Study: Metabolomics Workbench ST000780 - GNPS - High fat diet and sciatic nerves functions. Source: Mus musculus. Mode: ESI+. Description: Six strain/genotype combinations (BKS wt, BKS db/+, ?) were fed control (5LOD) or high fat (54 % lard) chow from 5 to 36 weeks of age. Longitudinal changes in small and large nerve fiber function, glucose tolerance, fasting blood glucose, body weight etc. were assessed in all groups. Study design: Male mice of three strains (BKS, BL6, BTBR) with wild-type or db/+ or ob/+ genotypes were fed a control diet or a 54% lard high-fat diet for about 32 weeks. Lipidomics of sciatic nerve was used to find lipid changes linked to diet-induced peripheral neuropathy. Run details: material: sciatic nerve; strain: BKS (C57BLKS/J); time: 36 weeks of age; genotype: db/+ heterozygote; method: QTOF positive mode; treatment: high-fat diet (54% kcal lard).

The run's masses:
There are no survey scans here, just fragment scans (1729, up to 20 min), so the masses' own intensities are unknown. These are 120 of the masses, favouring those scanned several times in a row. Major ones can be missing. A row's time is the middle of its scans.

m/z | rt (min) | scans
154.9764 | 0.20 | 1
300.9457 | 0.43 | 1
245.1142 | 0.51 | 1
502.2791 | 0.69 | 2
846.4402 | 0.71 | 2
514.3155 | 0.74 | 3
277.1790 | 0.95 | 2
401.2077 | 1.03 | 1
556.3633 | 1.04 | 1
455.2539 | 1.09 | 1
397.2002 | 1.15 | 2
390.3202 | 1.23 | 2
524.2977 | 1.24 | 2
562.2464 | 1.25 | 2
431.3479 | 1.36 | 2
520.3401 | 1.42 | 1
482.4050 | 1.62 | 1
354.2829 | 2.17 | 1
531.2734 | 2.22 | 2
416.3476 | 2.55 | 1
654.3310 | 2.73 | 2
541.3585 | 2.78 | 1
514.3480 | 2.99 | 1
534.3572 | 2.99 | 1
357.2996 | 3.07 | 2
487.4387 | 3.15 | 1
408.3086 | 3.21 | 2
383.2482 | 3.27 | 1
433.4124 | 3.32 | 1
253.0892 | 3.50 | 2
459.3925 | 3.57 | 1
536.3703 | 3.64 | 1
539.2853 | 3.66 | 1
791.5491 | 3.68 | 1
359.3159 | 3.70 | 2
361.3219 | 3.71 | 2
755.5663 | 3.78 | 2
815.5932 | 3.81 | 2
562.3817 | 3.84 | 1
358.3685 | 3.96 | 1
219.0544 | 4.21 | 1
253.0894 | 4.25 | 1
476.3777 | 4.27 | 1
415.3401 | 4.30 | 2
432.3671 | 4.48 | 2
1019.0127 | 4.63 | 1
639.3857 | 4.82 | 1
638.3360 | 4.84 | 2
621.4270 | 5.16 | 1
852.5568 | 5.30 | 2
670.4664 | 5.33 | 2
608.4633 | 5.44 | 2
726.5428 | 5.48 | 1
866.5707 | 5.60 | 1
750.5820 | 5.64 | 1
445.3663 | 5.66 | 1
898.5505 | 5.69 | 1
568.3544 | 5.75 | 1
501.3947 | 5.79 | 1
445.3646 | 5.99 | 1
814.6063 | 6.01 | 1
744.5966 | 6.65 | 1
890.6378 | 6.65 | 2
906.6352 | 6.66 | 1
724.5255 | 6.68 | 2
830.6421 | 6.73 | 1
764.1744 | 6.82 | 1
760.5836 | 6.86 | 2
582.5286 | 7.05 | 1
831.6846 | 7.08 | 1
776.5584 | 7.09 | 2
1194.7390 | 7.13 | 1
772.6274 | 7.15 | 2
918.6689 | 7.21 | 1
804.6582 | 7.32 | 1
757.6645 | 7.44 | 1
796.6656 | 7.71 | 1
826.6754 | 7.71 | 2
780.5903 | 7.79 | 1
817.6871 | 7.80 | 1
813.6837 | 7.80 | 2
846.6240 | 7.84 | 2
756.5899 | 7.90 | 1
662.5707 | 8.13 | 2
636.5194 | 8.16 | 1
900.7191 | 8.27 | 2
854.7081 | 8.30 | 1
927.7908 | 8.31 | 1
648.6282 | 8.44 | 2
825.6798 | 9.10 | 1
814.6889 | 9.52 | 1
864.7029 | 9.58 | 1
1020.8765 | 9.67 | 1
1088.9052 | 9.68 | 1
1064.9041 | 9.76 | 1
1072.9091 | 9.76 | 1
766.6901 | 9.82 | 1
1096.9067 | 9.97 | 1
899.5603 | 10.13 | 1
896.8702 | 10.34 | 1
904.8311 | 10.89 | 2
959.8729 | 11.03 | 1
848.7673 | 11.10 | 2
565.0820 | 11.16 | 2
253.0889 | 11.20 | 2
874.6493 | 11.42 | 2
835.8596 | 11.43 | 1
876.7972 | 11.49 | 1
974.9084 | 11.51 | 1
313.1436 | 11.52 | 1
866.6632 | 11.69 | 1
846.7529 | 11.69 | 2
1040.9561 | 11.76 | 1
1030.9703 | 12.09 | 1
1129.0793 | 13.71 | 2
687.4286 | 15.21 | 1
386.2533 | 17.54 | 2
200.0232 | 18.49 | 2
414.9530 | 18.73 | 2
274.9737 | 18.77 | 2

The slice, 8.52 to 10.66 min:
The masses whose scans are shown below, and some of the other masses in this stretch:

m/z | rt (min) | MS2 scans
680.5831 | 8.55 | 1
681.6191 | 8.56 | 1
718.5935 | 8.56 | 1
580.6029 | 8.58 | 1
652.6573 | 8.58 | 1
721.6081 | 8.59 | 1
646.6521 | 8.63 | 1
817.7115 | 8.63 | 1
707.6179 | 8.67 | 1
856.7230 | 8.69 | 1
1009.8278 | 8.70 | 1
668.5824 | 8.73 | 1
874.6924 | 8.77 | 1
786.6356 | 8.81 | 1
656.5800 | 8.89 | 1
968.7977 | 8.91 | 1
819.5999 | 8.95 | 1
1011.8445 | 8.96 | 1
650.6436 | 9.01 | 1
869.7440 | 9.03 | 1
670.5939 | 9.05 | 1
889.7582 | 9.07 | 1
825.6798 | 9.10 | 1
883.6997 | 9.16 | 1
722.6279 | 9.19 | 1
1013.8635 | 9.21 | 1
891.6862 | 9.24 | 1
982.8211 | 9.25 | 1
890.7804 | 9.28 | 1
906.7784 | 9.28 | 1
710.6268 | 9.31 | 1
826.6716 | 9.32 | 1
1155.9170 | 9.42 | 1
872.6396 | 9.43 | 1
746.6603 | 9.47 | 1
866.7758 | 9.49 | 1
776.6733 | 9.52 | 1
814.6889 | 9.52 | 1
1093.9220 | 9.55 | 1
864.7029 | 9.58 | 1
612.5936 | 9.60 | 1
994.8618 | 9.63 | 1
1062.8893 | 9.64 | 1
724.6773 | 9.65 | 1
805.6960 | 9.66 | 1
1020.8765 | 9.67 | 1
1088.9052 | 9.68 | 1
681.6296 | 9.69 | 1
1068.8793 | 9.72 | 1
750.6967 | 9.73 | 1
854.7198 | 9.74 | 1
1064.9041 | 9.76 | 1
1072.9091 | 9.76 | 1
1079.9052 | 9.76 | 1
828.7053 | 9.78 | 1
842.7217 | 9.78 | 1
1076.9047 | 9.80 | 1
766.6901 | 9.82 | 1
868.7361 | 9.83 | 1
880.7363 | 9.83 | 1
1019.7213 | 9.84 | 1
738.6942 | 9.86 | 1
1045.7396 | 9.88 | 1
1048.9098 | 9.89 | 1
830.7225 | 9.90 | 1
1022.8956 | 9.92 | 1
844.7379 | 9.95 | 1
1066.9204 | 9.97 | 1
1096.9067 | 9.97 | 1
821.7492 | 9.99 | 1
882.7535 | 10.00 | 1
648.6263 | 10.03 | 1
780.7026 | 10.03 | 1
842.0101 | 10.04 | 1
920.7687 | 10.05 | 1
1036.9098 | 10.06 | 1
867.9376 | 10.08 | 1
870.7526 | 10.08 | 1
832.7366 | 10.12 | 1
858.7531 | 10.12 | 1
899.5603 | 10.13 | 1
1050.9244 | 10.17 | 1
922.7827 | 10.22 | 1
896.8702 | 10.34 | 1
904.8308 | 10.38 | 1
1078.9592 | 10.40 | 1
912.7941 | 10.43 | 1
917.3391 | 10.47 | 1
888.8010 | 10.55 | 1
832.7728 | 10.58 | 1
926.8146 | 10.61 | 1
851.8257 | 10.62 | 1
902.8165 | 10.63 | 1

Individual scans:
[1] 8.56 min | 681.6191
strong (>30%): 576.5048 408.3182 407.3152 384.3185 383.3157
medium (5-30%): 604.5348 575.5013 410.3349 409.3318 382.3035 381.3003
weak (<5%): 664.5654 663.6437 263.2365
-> Ion formula probably C44H82NaO3+. Another ion of the same compound would help confirm this. Much of the strong signal is not assigned to this ion.

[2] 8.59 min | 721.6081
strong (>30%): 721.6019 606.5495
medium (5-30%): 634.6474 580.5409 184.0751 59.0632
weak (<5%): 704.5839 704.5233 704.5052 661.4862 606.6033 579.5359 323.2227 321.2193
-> Candidate ion formulas, none certain: C43H81N2O6+ 0.33.

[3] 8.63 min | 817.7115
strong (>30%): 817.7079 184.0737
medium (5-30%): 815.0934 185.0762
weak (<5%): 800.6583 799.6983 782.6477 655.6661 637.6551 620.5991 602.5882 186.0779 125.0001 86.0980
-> SM 42:0;O2, C47H97N2O6P, [M+H]+; sphingomyelin by its class-specific fragments.

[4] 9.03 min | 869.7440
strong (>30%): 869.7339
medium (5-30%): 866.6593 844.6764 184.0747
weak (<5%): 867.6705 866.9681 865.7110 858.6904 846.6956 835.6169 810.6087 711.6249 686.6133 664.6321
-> Ion formula probably C51H102N2O6P+. A better scan would help confirm this.

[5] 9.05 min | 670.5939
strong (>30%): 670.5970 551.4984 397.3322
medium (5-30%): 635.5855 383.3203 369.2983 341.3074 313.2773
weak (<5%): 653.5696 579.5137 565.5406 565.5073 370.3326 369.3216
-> Ion formula probably C40H80NO6+. A better scan would help confirm this. (p = 0.89)

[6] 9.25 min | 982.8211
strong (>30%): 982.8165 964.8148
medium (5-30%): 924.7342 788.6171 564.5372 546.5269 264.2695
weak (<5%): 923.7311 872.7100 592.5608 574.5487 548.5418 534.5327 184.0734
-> C58H112NO10+; most likely C58H111NO10 as [M+H]+. No structure assigned. (p = 0.87). Class: Sphingolipids.
Candidates for C58H111NO10 [M+H]+, with the chance of each:
  CCCCCCCCCCCCCC=CC(O)C(COC1OC(CO)C(O)C(O)C1OC(=O)CCCCCCCCCCCCCCC)NC(=O)C(O)CCCCCCCCCCCCCCCC 21%
  something else 79%

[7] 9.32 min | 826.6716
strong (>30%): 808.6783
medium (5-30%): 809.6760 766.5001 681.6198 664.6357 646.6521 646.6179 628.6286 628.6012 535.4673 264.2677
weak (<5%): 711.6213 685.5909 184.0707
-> Ion formula C48H92NO9+; adduct and structure open.

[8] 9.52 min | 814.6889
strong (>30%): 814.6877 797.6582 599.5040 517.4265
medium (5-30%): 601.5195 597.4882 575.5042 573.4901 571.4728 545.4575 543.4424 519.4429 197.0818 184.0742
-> Assigned product ions: 599.5040 C39H67O4+, 597.4882 C39H65O4+, 573.4901 C37H65O4+, 543.4424 C35H59O4+, 519.4429 C33H59O4+, 517.4265 C33H57O4+. Ion formula C51H92NO6+; adduct and structure open. (p = 0.97)

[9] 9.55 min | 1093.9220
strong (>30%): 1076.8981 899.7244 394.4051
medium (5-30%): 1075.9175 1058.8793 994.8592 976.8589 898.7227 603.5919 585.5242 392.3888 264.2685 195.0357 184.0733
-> C65H126N2O8P+; most likely C65H122NO8P as [M+NH4]+. No structure assigned. (p = 0.76) Class: Glycerophospholipids.

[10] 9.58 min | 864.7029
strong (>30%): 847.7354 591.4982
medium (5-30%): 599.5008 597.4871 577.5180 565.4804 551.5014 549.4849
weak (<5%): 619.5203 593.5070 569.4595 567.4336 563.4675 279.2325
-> Assigned product ions: 591.4982 C37H67O5+, 577.5180 C37H69O4+, 565.4804 C35H65O5+, 551.5014 C35H67O4+. Ion formula probably C55H94NO6+.

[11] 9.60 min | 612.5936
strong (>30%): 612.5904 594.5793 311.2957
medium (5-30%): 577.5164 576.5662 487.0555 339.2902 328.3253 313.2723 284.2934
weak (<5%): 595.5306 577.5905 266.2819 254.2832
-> Fragments: 594.5793 C38H76NO3+, 311.2957 C20H39O2+. Ion formula C38H78NO4+; adduct and structure open. (p = 0.99).
Candidates for C38H74O4 [M+NH4]+, with the chance of each:
  Glycol distearate, CCCCCCCCCCCCCCCCCC(=O)OCCOC(=O)CCCCCCCCCCCCCCCCC 23%
  something else 77%

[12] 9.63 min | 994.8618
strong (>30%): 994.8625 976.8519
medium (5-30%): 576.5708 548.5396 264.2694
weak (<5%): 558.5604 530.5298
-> Assigned ions: 976.8519 C60H114NO8+, 576.5708 C38H74NO2+, 558.5604 C38H72NO+, 548.5396 C36H70NO2+, 264.2694 C18H34N+. C60H116NO9+; most likely C60H115NO9 as [M+H]+. No structure assigned. (p = 0.91).
Candidates for C60H115NO9 [M+H]+, with the chance of each:
  CCCCCCCCCCCCCC=CC(O)C(COC1OC(CO)C(O)C(O)C1OC(=O)CCCCCCCCCCCCCCC)NC(=O)CCCCCCCCCCCCCCCCCCC (in silico) 17%
  CCCCCCCCCCCCCC=CC(O)C(COC1OC(COC(=O)CCCCCCCCCCCCCCC)C(O)C(O)C1O)NC(=O)CCCCCCCCCCCCCCCCCCC (in silico) 4%
  something else 79%

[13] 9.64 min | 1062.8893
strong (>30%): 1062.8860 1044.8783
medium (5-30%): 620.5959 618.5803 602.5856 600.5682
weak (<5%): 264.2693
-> C64H120NO10+; most likely C64H119NO10 as [M+H]+. No structure assigned. A better scan would help confirm this. (p = 0.84).
Candidates for C64H119NO10 [M+H]+, with the chance of each:
  CCCCCCC=CCCCCCCCCCC(=O)OC1C(OCC(NC(=O)C(O)CCCCCCCCCCC=CCCCCCCCC)C(O)C=CCCCCCCCCCCCCC)OC(CO)C(O)C1O 40%
  CCCCCCC=CCCCCCCCCCC(=O)OC1C(OCC(NC(=O)C(O)CCCCCCCCCCCCC=CCCCCCCCC)C(O)C=CCCCCCCCCCCC)OC(CO)C(O)C1O 11%
  something else 49%

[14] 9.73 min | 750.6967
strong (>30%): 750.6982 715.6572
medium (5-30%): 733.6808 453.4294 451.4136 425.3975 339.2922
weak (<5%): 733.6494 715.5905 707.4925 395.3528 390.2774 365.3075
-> Peaks explained: 715.6572 C47H87O4+, 451.4136 C29H55O3+. Ion formula C47H92NO5+; adduct and structure open. (p = 1.00)

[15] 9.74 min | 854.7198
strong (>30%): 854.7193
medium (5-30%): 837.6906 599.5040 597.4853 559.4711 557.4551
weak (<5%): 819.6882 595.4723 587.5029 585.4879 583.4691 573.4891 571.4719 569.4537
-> Peaks explained: 597.4853 C39H65O4+, 559.4711 C36H63O4+, 557.4551 C36H61O4+. Ion formula C54H96NO6+; adduct and structure open. (p = 0.98) Class: Glycerolipids.

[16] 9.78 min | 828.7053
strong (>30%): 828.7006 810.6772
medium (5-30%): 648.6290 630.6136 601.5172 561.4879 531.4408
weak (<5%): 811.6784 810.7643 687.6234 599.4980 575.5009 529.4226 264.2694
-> Fragments: 648.6290 C42H82NO3+, 601.5172 C39H69O4+, 561.4879 C36H65O4+, 531.4408 C34H59O4+. The ion is best explained as C52H94NO6+.

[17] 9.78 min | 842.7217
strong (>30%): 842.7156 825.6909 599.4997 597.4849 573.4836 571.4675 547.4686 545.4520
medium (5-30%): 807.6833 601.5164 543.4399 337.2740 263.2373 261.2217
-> Peaks explained: 807.6833 C53H91O5+, 601.5164 C39H69O4+, 597.4849 C39H65O4+, 543.4399 C35H59O4+, 337.2740 C21H37O3+, 261.2217 C18H29O+. The ion is best explained as C53H96NO6+.

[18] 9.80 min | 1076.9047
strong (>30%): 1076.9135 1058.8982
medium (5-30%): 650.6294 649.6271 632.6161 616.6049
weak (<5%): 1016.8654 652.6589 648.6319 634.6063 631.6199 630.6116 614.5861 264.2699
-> Peaks explained: 1058.8982 C65H120NO9+, 650.6294 C45H80NO+, 649.6271 C46H81O+, 616.6049 C41H78NO2+. Ion formula probably C65H122NO10+. (p = 0.59)

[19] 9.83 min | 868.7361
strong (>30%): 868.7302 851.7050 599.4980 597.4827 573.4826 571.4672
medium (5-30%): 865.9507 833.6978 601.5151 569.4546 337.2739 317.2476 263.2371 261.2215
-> Precursor ion composition C55H98NO6+; no structure assigned.

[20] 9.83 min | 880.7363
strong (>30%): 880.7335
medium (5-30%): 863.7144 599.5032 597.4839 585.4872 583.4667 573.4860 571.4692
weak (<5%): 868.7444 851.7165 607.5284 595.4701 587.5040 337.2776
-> [M+NH4]+ of TG 53:7, C56H94O6 (rule-based lipid annotation).

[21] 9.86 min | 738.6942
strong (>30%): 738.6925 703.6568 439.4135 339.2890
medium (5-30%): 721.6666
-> The fragments point to diacylglycerol: DG 18:1_25:0, C46H88O5, [M+NH4]+.

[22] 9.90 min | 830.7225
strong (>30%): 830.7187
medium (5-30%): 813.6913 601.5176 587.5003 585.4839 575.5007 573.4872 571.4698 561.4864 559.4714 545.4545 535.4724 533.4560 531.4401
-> Fragments: 601.5176 C39H69O4+, 573.4872 C37H65O4+, 559.4714 C36H63O4+, 533.4560 C34H61O4+. Ion formula C52H96NO6+; adduct and structure open. (p = 0.99) Class: Glycerolipids.

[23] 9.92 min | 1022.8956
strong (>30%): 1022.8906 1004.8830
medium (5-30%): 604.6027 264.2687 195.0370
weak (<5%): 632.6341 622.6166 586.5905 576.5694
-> C62H120NO9+; most likely C62H119NO9 as [M+H]+. No structure assigned. (p = 0.95). Class: Sphingolipids.
Candidates for C62H119NO9 [M+H]+, with the chance of each:
  CCCCCCCCCCCCCC=CC(O)C(COC1OC(CO)C(O)C(O)C1OC(=O)CCCCCCCCCCCCCCC)NC(=O)CCCCCCCCCCCCCCCCCCCCC (in silico) 20%
  CCCCCCCCCCCCCC=CC(O)C(COC1OC(COC(=O)CCCCCCCCCCCCCCC)C(O)C(O)C1O)NC(=O)CCCCCCCCCCCCCCCCCCCCC (in silico) 4%
  something else 76%

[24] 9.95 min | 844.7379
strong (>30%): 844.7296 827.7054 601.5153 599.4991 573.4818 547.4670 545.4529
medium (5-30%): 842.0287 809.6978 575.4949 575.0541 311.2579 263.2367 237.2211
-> The ion is best explained as C53H98NO6+.

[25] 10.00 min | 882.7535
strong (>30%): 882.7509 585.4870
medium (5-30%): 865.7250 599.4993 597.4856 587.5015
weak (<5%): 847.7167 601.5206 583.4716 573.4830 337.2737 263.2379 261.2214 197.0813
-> Fragments: 865.7250 C56H97O6+, 597.4856 C39H65O4+, 587.5015 C38H67O4+, 585.4870 C38H65O4+. Level 3: TG 53:6 | C56H96O6 | [M+NH4]+.

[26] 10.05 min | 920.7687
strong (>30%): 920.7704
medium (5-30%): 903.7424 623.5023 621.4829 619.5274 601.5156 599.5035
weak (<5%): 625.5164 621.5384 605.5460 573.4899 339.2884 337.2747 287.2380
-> Lipid: TG 56:8 (C59H98O6, [M+NH4]+).

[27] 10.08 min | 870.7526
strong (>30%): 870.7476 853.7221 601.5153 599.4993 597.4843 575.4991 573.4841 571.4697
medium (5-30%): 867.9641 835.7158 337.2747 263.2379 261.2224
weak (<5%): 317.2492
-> The ion is best explained as C55H100NO6+.

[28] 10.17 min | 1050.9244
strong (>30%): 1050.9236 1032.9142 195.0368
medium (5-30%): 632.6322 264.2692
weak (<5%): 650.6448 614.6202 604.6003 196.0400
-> C64H124NO9+; most likely C64H123NO9 as [M+H]+. No structure assigned. (p = 0.95).
Candidates for C64H123NO9 [M+H]+, with the chance of each:
  CCCCCCCCCCCCCC=CC(O)C(COC1OC(CO)C(O)C(O)C1OC(=O)CCCCCCCCCCCCCCC)NC(=O)CCCCCCCCCCCCCCCCCCCCCCC (in silico) 17%
  CCCCCCCCCCCCCC=CC(O)C(COC1OC(COC(=O)CCCCCCCCCCCCCCC)C(O)C(O)C1O)NC(=O)CCCCCCCCCCCCCCCCCCCCCCC (in silico) 6%
  something else 77%

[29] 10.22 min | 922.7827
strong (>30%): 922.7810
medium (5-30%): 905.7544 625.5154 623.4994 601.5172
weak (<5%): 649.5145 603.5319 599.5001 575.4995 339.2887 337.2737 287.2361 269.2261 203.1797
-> Ion formula C59H104NO6+; adduct and structure open.

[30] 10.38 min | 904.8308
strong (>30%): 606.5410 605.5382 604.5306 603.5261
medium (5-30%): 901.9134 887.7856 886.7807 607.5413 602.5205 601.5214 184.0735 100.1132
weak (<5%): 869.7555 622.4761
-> Ion formula C57H110NO6+; adduct and structure open. (p = 0.94) Class: Glycerolipids.

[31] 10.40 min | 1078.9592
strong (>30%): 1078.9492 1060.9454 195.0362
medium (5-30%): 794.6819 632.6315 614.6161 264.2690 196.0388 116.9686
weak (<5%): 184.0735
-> Assigned ions: 1060.9454 C66H126NO8+, 632.6315 C42H82NO2+. C66H128NO9+; most likely C66H127NO9 as [M+H]+. No structure assigned.

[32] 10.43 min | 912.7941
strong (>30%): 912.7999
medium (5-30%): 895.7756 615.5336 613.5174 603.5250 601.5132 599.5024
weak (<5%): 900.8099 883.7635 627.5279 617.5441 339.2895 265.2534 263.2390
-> Fragment formulas: 895.7756 C58H103O6+, 615.5336 C40H71O4+, 613.5174 C40H69O4+, 599.5024 C39H67O4+, 339.2895 C21H39O3+, 265.2534 C18H33O+. Ion formula C58H106NO6+; adduct and structure open. (p = 0.99) Class: Glycerolipids.

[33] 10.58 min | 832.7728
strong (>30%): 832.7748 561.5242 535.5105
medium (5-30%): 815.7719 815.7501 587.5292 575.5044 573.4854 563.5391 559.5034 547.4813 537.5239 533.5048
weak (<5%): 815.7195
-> Ion formula probably C53H102NO5+.

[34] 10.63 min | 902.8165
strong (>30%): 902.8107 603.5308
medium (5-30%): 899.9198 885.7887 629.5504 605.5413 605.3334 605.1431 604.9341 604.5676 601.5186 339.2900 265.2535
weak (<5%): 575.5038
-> Formula only (level 4): ion C57H108NO6+; adduct uncertain.

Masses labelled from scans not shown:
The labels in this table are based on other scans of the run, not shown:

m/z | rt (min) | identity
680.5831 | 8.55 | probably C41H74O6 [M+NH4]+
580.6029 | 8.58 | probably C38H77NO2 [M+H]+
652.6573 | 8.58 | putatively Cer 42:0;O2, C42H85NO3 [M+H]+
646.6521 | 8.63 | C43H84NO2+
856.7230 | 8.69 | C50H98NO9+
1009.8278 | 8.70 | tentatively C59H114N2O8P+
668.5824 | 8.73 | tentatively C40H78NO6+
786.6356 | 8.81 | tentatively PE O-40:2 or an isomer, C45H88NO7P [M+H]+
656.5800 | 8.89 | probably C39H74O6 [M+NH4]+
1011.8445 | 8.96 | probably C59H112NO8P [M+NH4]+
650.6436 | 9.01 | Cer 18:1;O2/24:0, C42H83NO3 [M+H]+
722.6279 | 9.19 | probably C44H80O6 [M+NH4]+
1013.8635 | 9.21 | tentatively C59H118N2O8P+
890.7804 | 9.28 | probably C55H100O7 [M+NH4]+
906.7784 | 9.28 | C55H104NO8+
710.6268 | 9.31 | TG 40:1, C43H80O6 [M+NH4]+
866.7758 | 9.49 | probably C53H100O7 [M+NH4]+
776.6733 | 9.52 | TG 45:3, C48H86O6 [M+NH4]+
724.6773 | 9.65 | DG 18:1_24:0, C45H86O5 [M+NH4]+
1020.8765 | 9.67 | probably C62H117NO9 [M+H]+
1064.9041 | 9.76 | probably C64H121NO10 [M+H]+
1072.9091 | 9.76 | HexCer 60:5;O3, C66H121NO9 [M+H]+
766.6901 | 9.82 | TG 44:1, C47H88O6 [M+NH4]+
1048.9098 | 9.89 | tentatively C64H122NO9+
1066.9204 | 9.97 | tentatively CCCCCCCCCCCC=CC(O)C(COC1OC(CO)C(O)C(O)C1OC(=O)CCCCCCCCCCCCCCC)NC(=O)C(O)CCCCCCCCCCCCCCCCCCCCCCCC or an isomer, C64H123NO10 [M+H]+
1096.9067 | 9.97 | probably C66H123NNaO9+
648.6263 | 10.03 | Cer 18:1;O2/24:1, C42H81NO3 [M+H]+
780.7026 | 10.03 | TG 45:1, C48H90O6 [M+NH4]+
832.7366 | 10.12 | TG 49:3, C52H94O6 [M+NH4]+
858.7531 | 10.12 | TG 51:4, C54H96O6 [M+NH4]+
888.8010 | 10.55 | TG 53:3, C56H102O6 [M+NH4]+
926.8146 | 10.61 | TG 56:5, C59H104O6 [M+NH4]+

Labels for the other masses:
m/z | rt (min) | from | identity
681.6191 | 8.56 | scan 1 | tentatively C44H82NaO3+ (the spectrum may be mixed)
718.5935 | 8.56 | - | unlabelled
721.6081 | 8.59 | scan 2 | unlabelled
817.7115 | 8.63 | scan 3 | SM 42:0;O2, C47H97N2O6P [M+H]+
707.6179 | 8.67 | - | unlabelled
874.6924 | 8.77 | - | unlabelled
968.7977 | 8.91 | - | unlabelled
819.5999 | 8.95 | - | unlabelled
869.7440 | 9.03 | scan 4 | tentatively C51H102N2O6P+
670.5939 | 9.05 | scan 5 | tentatively C40H80NO6+
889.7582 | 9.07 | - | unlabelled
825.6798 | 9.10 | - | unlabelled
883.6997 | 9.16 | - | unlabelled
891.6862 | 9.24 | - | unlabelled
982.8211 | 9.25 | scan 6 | probably C58H111NO10 [M+H]+
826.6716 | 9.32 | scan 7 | probably C48H92NO9+
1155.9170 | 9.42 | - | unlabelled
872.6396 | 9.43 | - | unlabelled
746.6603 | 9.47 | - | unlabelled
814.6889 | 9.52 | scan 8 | C51H92NO6+
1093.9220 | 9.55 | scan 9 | probably C65H122NO8P [M+NH4]+
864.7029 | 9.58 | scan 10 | tentatively C55H94NO6+
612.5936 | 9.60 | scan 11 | C38H78NO4+
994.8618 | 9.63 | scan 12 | probably C60H115NO9 [M+H]+
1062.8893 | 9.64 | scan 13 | probably C64H119NO10 [M+H]+
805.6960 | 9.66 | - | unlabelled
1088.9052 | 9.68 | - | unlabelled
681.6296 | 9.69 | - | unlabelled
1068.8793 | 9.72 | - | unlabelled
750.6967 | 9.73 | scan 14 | C47H92NO5+
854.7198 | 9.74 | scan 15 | C54H96NO6+
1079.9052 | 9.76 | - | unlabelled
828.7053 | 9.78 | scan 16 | C52H94NO6+
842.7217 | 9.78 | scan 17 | C53H96NO6+
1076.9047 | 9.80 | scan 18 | tentatively C65H122NO10+
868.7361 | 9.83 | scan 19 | C55H98NO6+
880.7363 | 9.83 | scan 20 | TG 53:7, C56H94O6 [M+NH4]+
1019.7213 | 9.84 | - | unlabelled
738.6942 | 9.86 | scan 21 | DG 18:1_25:0, C46H88O5 [M+NH4]+
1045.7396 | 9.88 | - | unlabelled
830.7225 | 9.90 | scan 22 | C52H96NO6+
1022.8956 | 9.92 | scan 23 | probably C62H119NO9 [M+H]+
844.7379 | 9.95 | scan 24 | C53H98NO6+
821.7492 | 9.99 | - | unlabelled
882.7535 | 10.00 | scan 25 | TG 53:6, C56H96O6 [M+NH4]+
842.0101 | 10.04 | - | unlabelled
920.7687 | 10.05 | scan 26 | TG 56:8, C59H98O6 [M+NH4]+
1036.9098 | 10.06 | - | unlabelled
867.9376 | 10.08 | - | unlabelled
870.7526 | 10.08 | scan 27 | C55H100NO6+
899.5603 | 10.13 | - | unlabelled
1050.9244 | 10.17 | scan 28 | probably C64H123NO9 [M+H]+
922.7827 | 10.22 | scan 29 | probably C59H104NO6+
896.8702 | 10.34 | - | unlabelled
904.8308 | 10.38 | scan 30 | C57H110NO6+
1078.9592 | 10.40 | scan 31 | probably C66H127NO9 [M+H]+
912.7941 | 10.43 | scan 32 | C58H106NO6+
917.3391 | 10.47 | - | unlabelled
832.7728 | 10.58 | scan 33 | tentatively C53H102NO5+
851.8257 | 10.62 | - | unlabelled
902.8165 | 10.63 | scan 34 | C57H108NO6+